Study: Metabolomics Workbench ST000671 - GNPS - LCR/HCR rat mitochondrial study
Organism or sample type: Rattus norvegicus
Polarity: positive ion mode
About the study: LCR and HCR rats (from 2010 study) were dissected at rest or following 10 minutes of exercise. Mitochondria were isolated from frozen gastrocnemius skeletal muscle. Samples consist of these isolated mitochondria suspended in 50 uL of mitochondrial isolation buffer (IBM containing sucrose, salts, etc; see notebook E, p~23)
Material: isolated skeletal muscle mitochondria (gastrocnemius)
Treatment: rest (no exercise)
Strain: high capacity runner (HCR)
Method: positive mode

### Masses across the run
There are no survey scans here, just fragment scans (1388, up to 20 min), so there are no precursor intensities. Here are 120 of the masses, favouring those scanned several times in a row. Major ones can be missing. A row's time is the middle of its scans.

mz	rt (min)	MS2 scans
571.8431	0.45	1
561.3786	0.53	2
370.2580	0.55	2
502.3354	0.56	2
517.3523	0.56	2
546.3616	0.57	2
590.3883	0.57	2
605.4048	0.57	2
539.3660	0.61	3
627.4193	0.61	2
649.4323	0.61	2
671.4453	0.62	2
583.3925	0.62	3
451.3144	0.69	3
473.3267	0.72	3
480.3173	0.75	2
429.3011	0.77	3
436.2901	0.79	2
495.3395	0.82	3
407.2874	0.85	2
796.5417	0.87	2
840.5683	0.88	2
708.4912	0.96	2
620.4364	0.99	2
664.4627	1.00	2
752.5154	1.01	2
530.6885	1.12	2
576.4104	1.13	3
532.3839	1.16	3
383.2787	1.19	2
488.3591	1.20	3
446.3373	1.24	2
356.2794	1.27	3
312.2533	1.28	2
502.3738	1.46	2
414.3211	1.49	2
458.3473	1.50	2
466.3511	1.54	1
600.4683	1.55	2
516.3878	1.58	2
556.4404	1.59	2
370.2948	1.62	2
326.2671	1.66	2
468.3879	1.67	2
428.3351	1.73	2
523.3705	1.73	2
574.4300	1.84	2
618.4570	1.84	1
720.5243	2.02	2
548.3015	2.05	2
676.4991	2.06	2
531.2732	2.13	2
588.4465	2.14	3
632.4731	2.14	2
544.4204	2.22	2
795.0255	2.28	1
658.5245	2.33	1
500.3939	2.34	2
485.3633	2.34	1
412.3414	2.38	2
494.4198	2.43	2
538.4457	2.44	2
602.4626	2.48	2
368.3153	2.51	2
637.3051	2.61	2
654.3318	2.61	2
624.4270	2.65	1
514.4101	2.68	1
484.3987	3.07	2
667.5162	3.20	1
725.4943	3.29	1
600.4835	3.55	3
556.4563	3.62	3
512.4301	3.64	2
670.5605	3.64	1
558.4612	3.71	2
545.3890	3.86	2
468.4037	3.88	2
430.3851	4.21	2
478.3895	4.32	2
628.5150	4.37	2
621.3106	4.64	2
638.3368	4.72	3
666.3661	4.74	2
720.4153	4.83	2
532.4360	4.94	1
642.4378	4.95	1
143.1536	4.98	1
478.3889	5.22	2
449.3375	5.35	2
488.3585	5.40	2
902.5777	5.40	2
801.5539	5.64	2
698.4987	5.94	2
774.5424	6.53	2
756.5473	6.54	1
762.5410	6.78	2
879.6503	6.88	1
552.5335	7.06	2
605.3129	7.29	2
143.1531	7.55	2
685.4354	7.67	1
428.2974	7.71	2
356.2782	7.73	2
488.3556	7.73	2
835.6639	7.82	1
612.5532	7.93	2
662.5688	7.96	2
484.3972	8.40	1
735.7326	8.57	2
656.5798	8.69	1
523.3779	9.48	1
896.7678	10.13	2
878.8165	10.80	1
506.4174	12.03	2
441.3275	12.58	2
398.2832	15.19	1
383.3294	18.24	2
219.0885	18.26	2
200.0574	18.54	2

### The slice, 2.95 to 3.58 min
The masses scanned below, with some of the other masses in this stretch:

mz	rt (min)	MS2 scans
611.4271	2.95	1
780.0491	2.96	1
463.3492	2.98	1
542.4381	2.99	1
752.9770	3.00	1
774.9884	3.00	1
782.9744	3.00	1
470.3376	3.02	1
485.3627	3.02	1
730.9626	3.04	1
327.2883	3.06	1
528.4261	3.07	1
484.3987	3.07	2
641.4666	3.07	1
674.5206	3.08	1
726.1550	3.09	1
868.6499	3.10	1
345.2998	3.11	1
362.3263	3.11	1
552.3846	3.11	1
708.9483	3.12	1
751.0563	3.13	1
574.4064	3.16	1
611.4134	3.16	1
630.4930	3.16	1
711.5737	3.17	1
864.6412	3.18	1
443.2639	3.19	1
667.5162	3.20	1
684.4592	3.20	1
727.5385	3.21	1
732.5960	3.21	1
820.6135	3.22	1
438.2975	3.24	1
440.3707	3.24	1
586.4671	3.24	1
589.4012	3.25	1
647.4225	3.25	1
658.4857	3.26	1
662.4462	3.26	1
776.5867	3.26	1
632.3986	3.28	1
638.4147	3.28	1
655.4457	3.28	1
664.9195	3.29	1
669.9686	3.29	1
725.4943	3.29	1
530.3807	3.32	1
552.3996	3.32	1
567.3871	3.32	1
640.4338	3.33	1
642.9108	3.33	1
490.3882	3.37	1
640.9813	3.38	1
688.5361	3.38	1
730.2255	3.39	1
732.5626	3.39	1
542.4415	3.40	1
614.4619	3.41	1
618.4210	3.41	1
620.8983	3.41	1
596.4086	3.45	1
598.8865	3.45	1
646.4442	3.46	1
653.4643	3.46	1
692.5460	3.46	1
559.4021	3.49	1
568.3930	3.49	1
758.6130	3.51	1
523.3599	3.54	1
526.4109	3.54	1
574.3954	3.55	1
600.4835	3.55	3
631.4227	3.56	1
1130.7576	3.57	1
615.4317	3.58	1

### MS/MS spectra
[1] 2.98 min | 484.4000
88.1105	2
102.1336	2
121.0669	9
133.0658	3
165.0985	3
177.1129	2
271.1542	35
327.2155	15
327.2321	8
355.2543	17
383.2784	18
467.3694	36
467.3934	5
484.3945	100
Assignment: The ion is C28H54NO5+. A better scan would help confirm this.
Peak assignments: 133.0658: C9H9O+; 271.1542: C14H23O5+; 327.2155: C18H31O5+; 383.2784: C22H39O5+; 467.3694: C28H51O5+ (loss of NH3); 484.3945: C28H54NO5+ precursor

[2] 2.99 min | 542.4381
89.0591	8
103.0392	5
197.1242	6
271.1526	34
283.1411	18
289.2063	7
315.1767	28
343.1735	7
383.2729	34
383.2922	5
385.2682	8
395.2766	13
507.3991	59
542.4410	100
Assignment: Losses from the precursor: H2O + NH3 to 507.3991. By mass alone: 103.0392 C4H7O3+, 89.0591 C4H9O2+.

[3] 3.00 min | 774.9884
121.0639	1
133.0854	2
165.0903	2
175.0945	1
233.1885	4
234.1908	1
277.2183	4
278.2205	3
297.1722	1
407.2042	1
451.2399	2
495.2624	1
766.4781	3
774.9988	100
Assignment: Unassigned.

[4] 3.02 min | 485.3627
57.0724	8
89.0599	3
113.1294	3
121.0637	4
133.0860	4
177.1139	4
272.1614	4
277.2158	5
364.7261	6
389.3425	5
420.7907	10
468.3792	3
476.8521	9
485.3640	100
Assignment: By mass alone: 89.0599 C4H9O2+.

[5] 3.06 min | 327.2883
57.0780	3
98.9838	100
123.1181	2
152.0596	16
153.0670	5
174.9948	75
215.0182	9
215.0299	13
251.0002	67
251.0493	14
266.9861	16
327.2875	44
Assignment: Ion formula probably C20H39O3+. This ion alone may not settle the call.

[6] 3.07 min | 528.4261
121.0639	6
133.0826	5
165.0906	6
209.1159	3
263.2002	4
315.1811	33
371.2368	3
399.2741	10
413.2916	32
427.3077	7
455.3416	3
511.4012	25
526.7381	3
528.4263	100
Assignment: C30H58NO6+; most likely C30H54O6 as [M+NH4]+. No structure assigned.
Peak assignments: 121.0639: C8H9O+; 165.0906: C10H13O2+; 209.1159: C12H17O3+; 263.2002: C17H27O2+; 315.1811: C16H27O6+; 399.2741: C22H39O6+; 413.2916: C23H41O6+; 427.3077: C24H43O6+; 511.4012: C30H55O6+ (loss of NH3); 528.4263: C30H58NO6+ precursor

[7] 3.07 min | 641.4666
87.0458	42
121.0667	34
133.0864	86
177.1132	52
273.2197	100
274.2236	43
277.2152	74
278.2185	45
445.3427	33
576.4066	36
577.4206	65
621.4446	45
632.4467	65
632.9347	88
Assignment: By mass alone: 133.0864 C6H13O3+.

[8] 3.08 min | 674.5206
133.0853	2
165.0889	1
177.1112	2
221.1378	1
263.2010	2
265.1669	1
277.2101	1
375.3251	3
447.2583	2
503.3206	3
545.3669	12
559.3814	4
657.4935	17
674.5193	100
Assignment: C37H72NO9+; most likely C37H68O9 as [M+NH4]+. No structure assigned.
Peak assignments: 263.2010: C17H27O2+; 447.2583: C22H39O9+; 503.3206: C26H47O9+; 545.3669: C29H53O9+; 559.3814: C30H55O9+; 657.4935: C37H69O9+ (loss of NH3); 674.5193: C37H72NO9+ precursor

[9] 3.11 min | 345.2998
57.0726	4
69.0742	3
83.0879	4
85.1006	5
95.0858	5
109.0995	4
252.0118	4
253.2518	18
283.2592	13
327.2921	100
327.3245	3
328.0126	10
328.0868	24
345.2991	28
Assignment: The ion is C20H41O4+.

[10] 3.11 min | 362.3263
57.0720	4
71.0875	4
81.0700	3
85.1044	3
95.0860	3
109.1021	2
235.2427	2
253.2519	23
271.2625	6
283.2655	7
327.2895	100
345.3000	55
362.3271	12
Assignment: Likely the lipid MG 17:0 (C20H40O4, [M+NH4]+).
Peak assignments: 253.2519: C17H33O+; 271.2625: C17H35O2+ (loss of C3H9NO2); 327.2895: C20H39O3+ (loss of H2O + NH3); 345.3000: C20H41O4+ (loss of NH3); 362.3271: C20H44NO4+ precursor

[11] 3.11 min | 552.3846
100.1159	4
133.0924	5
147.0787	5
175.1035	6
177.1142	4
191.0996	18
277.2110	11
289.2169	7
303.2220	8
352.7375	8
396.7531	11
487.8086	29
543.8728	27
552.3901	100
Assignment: Ion formula probably C29H55NNaO7+. This ion alone may not settle the call.

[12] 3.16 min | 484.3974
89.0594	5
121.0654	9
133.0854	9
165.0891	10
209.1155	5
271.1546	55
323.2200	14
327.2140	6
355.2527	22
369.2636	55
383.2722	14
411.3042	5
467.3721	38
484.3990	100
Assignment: C28H54NO5+; most likely C28H50O5 as [M+NH4]+. No structure assigned.
Peak assignments: 121.0654: C8H9O+; 209.1155: C12H17O3+; 271.1546: C14H23O5+; 327.2140: C18H31O5+; 369.2636: C21H37O5+; 467.3721: C28H51O5+ (loss of NH3); 484.3990: C28H54NO5+ precursor

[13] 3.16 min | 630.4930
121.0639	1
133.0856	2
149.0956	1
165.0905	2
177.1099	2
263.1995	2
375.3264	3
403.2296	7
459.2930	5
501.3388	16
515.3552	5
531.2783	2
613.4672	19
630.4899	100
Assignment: C35H68NO8+; most likely C35H64O8 as [M+NH4]+. No structure assigned.
Peak assignments: 121.0639: C8H9O+; 149.0956: C10H13O+; 165.0905: C10H13O2+; 263.1995: C17H27O2+; 403.2296: C20H35O8+; 459.2930: C24H43O8+; 501.3388: C27H49O8+; 515.3552: C28H51O8+; 613.4672: C35H65O8+ (loss of NH3); 630.4899: C35H68NO8+ precursor

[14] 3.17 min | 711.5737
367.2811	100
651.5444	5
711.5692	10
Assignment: Comes out with scan 10, and the two masses fit one molecule, C20H40O4, as [M+NH4]+ there and [2M+Na]+ here. Likely the lipid MG 17:0 (C20H40O4, [2M+Na]+). This ion alone may not settle the call.

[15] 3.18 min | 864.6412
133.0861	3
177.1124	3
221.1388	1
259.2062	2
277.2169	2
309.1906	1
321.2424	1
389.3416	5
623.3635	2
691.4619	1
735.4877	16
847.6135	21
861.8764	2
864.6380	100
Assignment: C46H90NO13+; most likely C46H86O13 as [M+NH4]+. No structure assigned.
Ranked candidates for C46H86O13 [M+NH4]+: CC(C)(C)CC(C)(C)c1ccc(OCCOCCOCCOCCOCCOCCOCCOCCOCCOCCOCCOCCO)c(C(C)(C)CC(C)(C)C)c1 (in silico) 0.19; other 0.81
Peak assignments: 259.2062: C18H27O+; 277.2169: C18H29O2+; 309.1906: C14H29O7+; 321.2424: C20H33O3+; 389.3416: C26H45O2+; 623.3635: C30H55O13+; 691.4619: C36H67O12+; 735.4877: C38H71O13+; 847.6135: C46H87O13+ (loss of NH3); 864.6380: C46H90NO13+ precursor

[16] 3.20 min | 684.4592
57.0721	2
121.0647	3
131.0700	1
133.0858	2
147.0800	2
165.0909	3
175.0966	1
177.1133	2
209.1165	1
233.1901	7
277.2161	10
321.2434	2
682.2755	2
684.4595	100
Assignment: Candidate ion formulas, none certain: C37H67NO8P+, score 0.32.

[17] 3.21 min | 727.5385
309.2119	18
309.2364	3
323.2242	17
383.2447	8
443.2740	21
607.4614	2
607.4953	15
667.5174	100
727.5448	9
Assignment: Candidate ion formulas, none certain: C40H76N2O7P+, score 0.18. Losses from the precursor: C2H4O2 to 667.5174.

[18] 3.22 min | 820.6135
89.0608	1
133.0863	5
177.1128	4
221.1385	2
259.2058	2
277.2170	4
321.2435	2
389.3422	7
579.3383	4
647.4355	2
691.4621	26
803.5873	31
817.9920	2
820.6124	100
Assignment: C44H86NO12+; most likely C44H82O12 as [M+NH4]+. No structure assigned.
Ranked candidates for C44H82O12 [M+NH4]+: CC(C)(C)CC(C)(C)c1ccc(OCCOCCOCCOCCOCCOCCOCCOCCOCCOCCOCCO)c(C(C)(C)CC(C)(C)C)c1 (in silico) 0.15; other 0.85
Peak assignments: 259.2058: C18H27O+; 277.2170: C18H29O2+; 321.2435: C20H33O3+; 389.3422: C26H45O2+; 579.3383: C28H51O12+; 647.4355: C34H63O11+; 691.4621: C36H67O12+; 803.5873: C44H83O12+ (loss of NH3); 820.6124: C44H86NO12+ precursor

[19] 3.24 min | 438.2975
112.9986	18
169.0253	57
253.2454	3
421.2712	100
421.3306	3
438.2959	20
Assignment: Candidate ion formulas, none certain: C21H45NO6P+, score 0.52. Assuming C21H45NO6P+: peaks explained: 421.2712 C21H42O6P+, 169.0253 C4H10O5P+, 112.9986 CH6O4P+. Losses from the precursor: NH3 to 421.2712.

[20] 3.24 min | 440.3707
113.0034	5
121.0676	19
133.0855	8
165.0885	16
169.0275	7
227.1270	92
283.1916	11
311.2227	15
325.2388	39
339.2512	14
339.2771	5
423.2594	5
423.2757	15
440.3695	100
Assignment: Candidate ion formulas, none certain: C26H50NO4+, score 0.39.

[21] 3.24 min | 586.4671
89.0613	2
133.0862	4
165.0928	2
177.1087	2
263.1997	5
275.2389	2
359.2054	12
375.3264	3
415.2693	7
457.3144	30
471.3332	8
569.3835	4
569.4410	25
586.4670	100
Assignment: C33H64NO7+; most likely C33H60O7 as [M+NH4]+. No structure assigned.
Peak assignments: 263.1997: C17H27O2+; 359.2054: C18H31O7+; 415.2693: C22H39O7+; 457.3144: C25H45O7+; 471.3332: C26H47O7+; 569.4410: C33H61O7+ (loss of NH3); 586.4670: C33H64NO7+ precursor

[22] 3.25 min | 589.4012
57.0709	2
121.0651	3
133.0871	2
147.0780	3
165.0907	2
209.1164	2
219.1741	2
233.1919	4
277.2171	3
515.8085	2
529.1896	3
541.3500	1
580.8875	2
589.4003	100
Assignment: By mass alone: 57.0709 C4H9+.

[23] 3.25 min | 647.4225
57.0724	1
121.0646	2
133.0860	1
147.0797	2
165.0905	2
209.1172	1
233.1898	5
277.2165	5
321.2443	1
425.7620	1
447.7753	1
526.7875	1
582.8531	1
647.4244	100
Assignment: Candidate ion formulas, none certain: C30H63O14+, score 0.60. The first would be C30H62O14 as [M+H]+. Assuming C30H63O14+: peaks explained: 321.2443 C20H33O3+, 277.2165 C18H29O2+, 233.1898 C16H25O+, 209.1172 C12H17O3+, 165.0905 C10H13O2+, 147.0797 C10H11O+, 133.0860 C6H13O3+, 121.0646 C8H9O+.

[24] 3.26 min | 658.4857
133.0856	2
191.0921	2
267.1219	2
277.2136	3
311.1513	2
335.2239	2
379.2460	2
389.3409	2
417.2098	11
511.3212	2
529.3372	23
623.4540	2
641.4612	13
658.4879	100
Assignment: C36H68NO9+; most likely C36H64O9 as [M+NH4]+. No structure assigned.
Peak assignments: 191.0921: C8H15O5+; 267.1219: C14H19O5+; 277.2136: C18H29O2+; 389.3409: C26H45O2+; 417.2098: C20H33O9+; 529.3372: C28H49O9+; 623.4540: C36H63O8+ (loss of H2O + NH3); 641.4612: C36H65O9+ (loss of NH3); 658.4879: C36H68NO9+ precursor

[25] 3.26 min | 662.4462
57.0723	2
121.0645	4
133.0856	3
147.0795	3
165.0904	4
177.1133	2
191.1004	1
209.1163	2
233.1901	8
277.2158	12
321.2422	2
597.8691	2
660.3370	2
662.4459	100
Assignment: C34H64NO11+; most likely C34H60O11 as [M+NH4]+. No structure assigned.
Ranked candidates for C34H60O11 [M+NH4]+: CCCCCCCCc1ccc(OCCOCCOCCOCCOCCOCCOCCOCCOCCC(=O)OC)cc1 0.41; CCCCCCCCc1ccc(OCCOCCOCCOCCOCCOCCOCCOCCOCCOC(C)=O)cc1 0.08; CCCCCCCCc1ccc(OCCOCCOCCOCCOCCOCCOCCOCCOCCOCC=O)cc1 0.04; COC(=O)CCOCCOCCOCCOCCOCCOCCOCCOCCOc1ccc(C(C)(C)CC(C)(C)C)cc1 (in silico) 0.03; other 0.44
Peak assignments: 121.0645: C8H9O+; 133.0856: C6H13O3+; 147.0795: C10H11O+; 165.0904: C10H13O2+; 177.1133: C8H17O4+; 209.1163: C12H17O3+; 233.1901: C16H25O+; 277.2158: C18H29O2+; 321.2422: C20H33O3+; 662.4459: C34H64NO11+ precursor

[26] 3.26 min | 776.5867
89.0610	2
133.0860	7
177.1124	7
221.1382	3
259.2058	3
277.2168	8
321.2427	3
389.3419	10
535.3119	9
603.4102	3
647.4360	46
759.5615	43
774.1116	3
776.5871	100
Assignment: Ion formula probably C42H82NO11+.
Ranked candidates for C42H78O11 [M+NH4]+: CC(C)(C)CC(C)(C)c1ccc(OCCOCCOCCOCCOCCOCCOCCOCCOCCOCCO)c(C(C)(C)CC(C)(C)C)c1 (in silico) 0.17; other 0.83
Peak assignments: 259.2058: C18H27O+; 277.2168: C18H29O2+; 321.2427: C20H33O3+; 389.3419: C26H45O2+; 535.3119: C26H47O11+; 603.4102: C32H59O10+; 647.4360: C34H63O11+; 759.5615: C42H79O11+ (loss of NH3); 776.5871: C42H82NO11+ precursor

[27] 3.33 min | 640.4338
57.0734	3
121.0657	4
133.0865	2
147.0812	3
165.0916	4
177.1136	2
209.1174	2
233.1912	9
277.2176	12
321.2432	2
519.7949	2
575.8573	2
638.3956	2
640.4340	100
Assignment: By mass alone: 121.0657 C8H9O+.

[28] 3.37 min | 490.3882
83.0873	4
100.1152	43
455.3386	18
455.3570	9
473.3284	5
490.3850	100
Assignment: Ion formula probably C30H52NO4+. A better scan would help confirm this.

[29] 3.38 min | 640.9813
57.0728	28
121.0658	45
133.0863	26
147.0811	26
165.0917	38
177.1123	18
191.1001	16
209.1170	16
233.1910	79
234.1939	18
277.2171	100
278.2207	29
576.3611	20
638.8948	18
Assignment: By mass alone: 121.0658 C8H9O+.

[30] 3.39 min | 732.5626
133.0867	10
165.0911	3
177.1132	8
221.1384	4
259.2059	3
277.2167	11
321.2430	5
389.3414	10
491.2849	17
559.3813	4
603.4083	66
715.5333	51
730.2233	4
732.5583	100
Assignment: [M+NH4]+ of C40H74O10; best candidate, uncertain: CC(C)(C)CC(C)(C)c1ccc(OCCOCCOCCOCCOCCOCCOCCOCCOCCO)c(C(C)(C)CC(C)(C)C)c1.
Ranked candidates for C40H74O10 [M+NH4]+: CC(C)(C)CC(C)(C)c1ccc(OCCOCCOCCOCCOCCOCCOCCOCCOCCO)c(C(C)(C)CC(C)(C)C)c1 0.68; other 0.32
Peak assignments: 165.0911: C10H13O2+; 259.2059: C18H27O+; 277.2167: C18H29O2+; 321.2430: C20H33O3+; 389.3414: C26H45O2+; 491.2849: C24H43O10+; 559.3813: C30H55O9+; 603.4083: C32H59O10+; 715.5333: C40H75O10+ (loss of NH3); 732.5583: C40H78NO10+ precursor

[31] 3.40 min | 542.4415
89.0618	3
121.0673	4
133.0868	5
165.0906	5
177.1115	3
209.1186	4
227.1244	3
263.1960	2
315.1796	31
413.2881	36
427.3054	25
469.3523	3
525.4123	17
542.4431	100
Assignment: Ion formula probably C31H60NO6+.
Peak assignments: 165.0906: C10H13O2+; 209.1186: C12H17O3+; 315.1796: C16H27O6+; 413.2881: C23H41O6+; 427.3054: C24H43O6+; 469.3523: C27H49O6+ (loss of C4H11N); 525.4123: C31H57O6+ (loss of NH3); 542.4431: C31H60NO6+ precursor

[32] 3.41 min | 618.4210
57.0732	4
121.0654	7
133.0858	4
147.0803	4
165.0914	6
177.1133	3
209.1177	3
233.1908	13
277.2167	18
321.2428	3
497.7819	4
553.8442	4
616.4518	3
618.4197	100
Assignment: C32H60NO10+; most likely C32H56O10 as [M+NH4]+. No structure assigned.
Ranked candidates for C32H56O10 [M+NH4]+: CCCCCCCCc1ccc(OCCOCCOCCOCCOCCOCCOCCOCCC(=O)OC)cc1 0.30; COC(=O)CCOCCOCCOCCOCCOCCOCCOCCOc1ccc(C(C)(C)CC(C)(C)C)cc1 (in silico) 0.06; CCCCCCCCc1ccc(OCCOCCOCCOCCOCCOCCOCCOCCOC(C)=O)cc1 0.06; other 0.58
Peak assignments: 121.0654: C8H9O+; 133.0858: C6H13O3+; 147.0803: C10H11O+; 165.0914: C10H13O2+; 177.1133: C8H17O4+; 209.1177: C12H17O3+; 233.1908: C16H25O+; 277.2167: C18H29O2+; 321.2428: C20H33O3+; 618.4197: C32H60NO10+ precursor

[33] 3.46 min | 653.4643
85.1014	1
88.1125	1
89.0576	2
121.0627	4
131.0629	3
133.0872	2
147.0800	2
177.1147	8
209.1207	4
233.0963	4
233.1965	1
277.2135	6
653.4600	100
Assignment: By mass alone: 88.1125 C5H14N+, 85.1014 C6H13+.

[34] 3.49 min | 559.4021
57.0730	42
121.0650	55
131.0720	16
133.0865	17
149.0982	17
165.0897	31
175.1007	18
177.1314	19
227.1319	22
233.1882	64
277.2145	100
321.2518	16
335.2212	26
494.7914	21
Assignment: No confident match or formula.

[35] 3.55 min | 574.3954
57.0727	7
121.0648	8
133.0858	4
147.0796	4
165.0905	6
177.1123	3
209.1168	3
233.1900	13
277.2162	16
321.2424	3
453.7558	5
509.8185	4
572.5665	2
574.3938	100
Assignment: Ion formula probably C30H56NO9+.
Ranked candidates for C30H52O9 [M+NH4]+: CCCCCCCCc1ccc(OCCOCCOCCOCCOCCOCCOCCC(=O)OC)cc1 0.11; CCCCCCCCc1ccc(OCCOCCOCCOCCOCCOCCOCCOCC=O)cc1 0.07; CCCCCCCCCc1ccc(OCCOCCOCCOCCOCCOCCOCCC(=O)O)cc1 0.05; COC(=O)CCOCCOCCOCCOCCOCCOCCOc1ccc(C(C)(C)CC(C)(C)C)cc1 (in silico) 0.05; other 0.72
Peak assignments: 121.0648: C8H9O+; 133.0858: C6H13O3+; 147.0796: C10H11O+; 165.0905: C10H13O2+; 177.1123: C8H17O4+; 209.1168: C12H17O3+; 233.1900: C16H25O+; 277.2162: C18H29O2+; 321.2424: C20H33O3+; 574.3938: C30H56NO9+ precursor

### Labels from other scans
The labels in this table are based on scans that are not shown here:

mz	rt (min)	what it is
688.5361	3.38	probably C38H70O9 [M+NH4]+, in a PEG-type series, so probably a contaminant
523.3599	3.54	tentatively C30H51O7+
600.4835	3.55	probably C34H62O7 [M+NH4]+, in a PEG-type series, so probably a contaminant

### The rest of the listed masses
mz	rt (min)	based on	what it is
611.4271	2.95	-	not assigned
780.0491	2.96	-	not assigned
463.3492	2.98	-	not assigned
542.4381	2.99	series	probably an ethoxylated polymer, in a series 44.026 Da apart in neutral mass
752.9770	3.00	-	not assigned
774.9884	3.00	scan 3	not assigned
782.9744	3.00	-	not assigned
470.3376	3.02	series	probably an ethoxylated polymer, in a series 44.026 Da apart in neutral mass
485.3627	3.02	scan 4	not assigned
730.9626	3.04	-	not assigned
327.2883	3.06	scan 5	tentatively C20H39O3+
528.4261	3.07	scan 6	probably C30H54O6 [M+NH4]+, in a PEG-type series, so probably a contaminant
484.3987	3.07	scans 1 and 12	probably C28H50O5 [M+NH4]+, in a PEG-type series, so probably a contaminant
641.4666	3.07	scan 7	not assigned
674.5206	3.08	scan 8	probably C37H68O9 [M+NH4]+, in a PEG-type series, so probably a contaminant
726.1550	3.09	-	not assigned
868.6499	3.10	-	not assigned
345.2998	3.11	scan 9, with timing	probably [M+H]+ of the molecule that gives 362.3263 (likely MG 17:0)
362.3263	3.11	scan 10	likely MG 17:0, C20H40O4 [M+NH4]+
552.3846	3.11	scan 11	tentatively C29H55NNaO7+, in a PEG-type series, so probably a contaminant
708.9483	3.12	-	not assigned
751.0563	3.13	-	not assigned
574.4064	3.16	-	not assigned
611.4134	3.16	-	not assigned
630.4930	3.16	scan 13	probably C35H64O8 [M+NH4]+, in a PEG-type series, so probably a contaminant
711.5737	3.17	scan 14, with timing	probably [2M+Na]+ of the molecule that gives 362.3263 (likely MG 17:0)
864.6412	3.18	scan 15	probably C46H86O13 [M+NH4]+, in a PEG-type series, so probably a contaminant
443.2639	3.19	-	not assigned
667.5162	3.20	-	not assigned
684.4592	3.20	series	probably an ethoxylated polymer, in a series 44.026 Da apart in neutral mass
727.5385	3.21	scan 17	not assigned
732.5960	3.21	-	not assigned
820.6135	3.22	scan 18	probably C44H82O12 [M+NH4]+, in a PEG-type series, so probably a contaminant
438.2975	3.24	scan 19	not assigned
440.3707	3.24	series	probably an ethoxylated polymer, in a series 44.026 Da apart in neutral mass
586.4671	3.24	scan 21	probably C33H60O7 [M+NH4]+, in a PEG-type series, so probably a contaminant
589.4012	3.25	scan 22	not assigned
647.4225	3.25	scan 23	not assigned
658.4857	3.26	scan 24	probably C36H64O9 [M+NH4]+
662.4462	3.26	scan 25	probably C34H60O11 [M+NH4]+, in a PEG-type series, so probably a contaminant
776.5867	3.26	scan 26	tentatively C42H82NO11+, in a PEG-type series, so probably a contaminant
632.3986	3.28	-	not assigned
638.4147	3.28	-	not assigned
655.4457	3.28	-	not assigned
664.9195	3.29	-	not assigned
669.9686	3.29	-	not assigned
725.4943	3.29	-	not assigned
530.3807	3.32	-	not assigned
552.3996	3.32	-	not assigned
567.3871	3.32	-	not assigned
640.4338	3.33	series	probably an ethoxylated polymer, in a series 44.026 Da apart in neutral mass
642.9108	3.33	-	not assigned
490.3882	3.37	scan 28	tentatively C30H52NO4+
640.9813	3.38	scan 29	not assigned
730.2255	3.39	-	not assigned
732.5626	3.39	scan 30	tentatively CC(C)(C)CC(C)(C)c1ccc(OCCOCCOCCOCCOCCOCCOCCOCCOCCO)c(C(C)(C)CC(C)(C)C)c1, C40H74O10 [M+NH4]+, usually a lab contaminant
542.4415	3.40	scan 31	tentatively C31H60NO6+, in a PEG-type series, so probably a contaminant
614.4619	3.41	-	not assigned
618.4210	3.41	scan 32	probably C32H56O10 [M+NH4]+, in a PEG-type series, so probably a contaminant
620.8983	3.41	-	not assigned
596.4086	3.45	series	probably an ethoxylated polymer, in a series 44.026 Da apart in neutral mass
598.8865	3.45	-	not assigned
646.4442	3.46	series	probably an ethoxylated polymer, in a series 44.026 Da apart in neutral mass
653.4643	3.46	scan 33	not assigned
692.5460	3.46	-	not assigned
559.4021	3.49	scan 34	not assigned
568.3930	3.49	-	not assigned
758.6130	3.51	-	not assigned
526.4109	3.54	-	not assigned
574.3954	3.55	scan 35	tentatively C30H56NO9+, in a PEG-type series, so probably a contaminant
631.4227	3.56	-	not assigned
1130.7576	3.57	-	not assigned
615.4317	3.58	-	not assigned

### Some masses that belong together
- At 3.11 min, 3 masses probably come from one molecule, likely MG 17:0 (C20H40O4): 362.3263 [M+NH4]+, 345.2998 [M+H]+ and 711.5737 [2M+Na]+.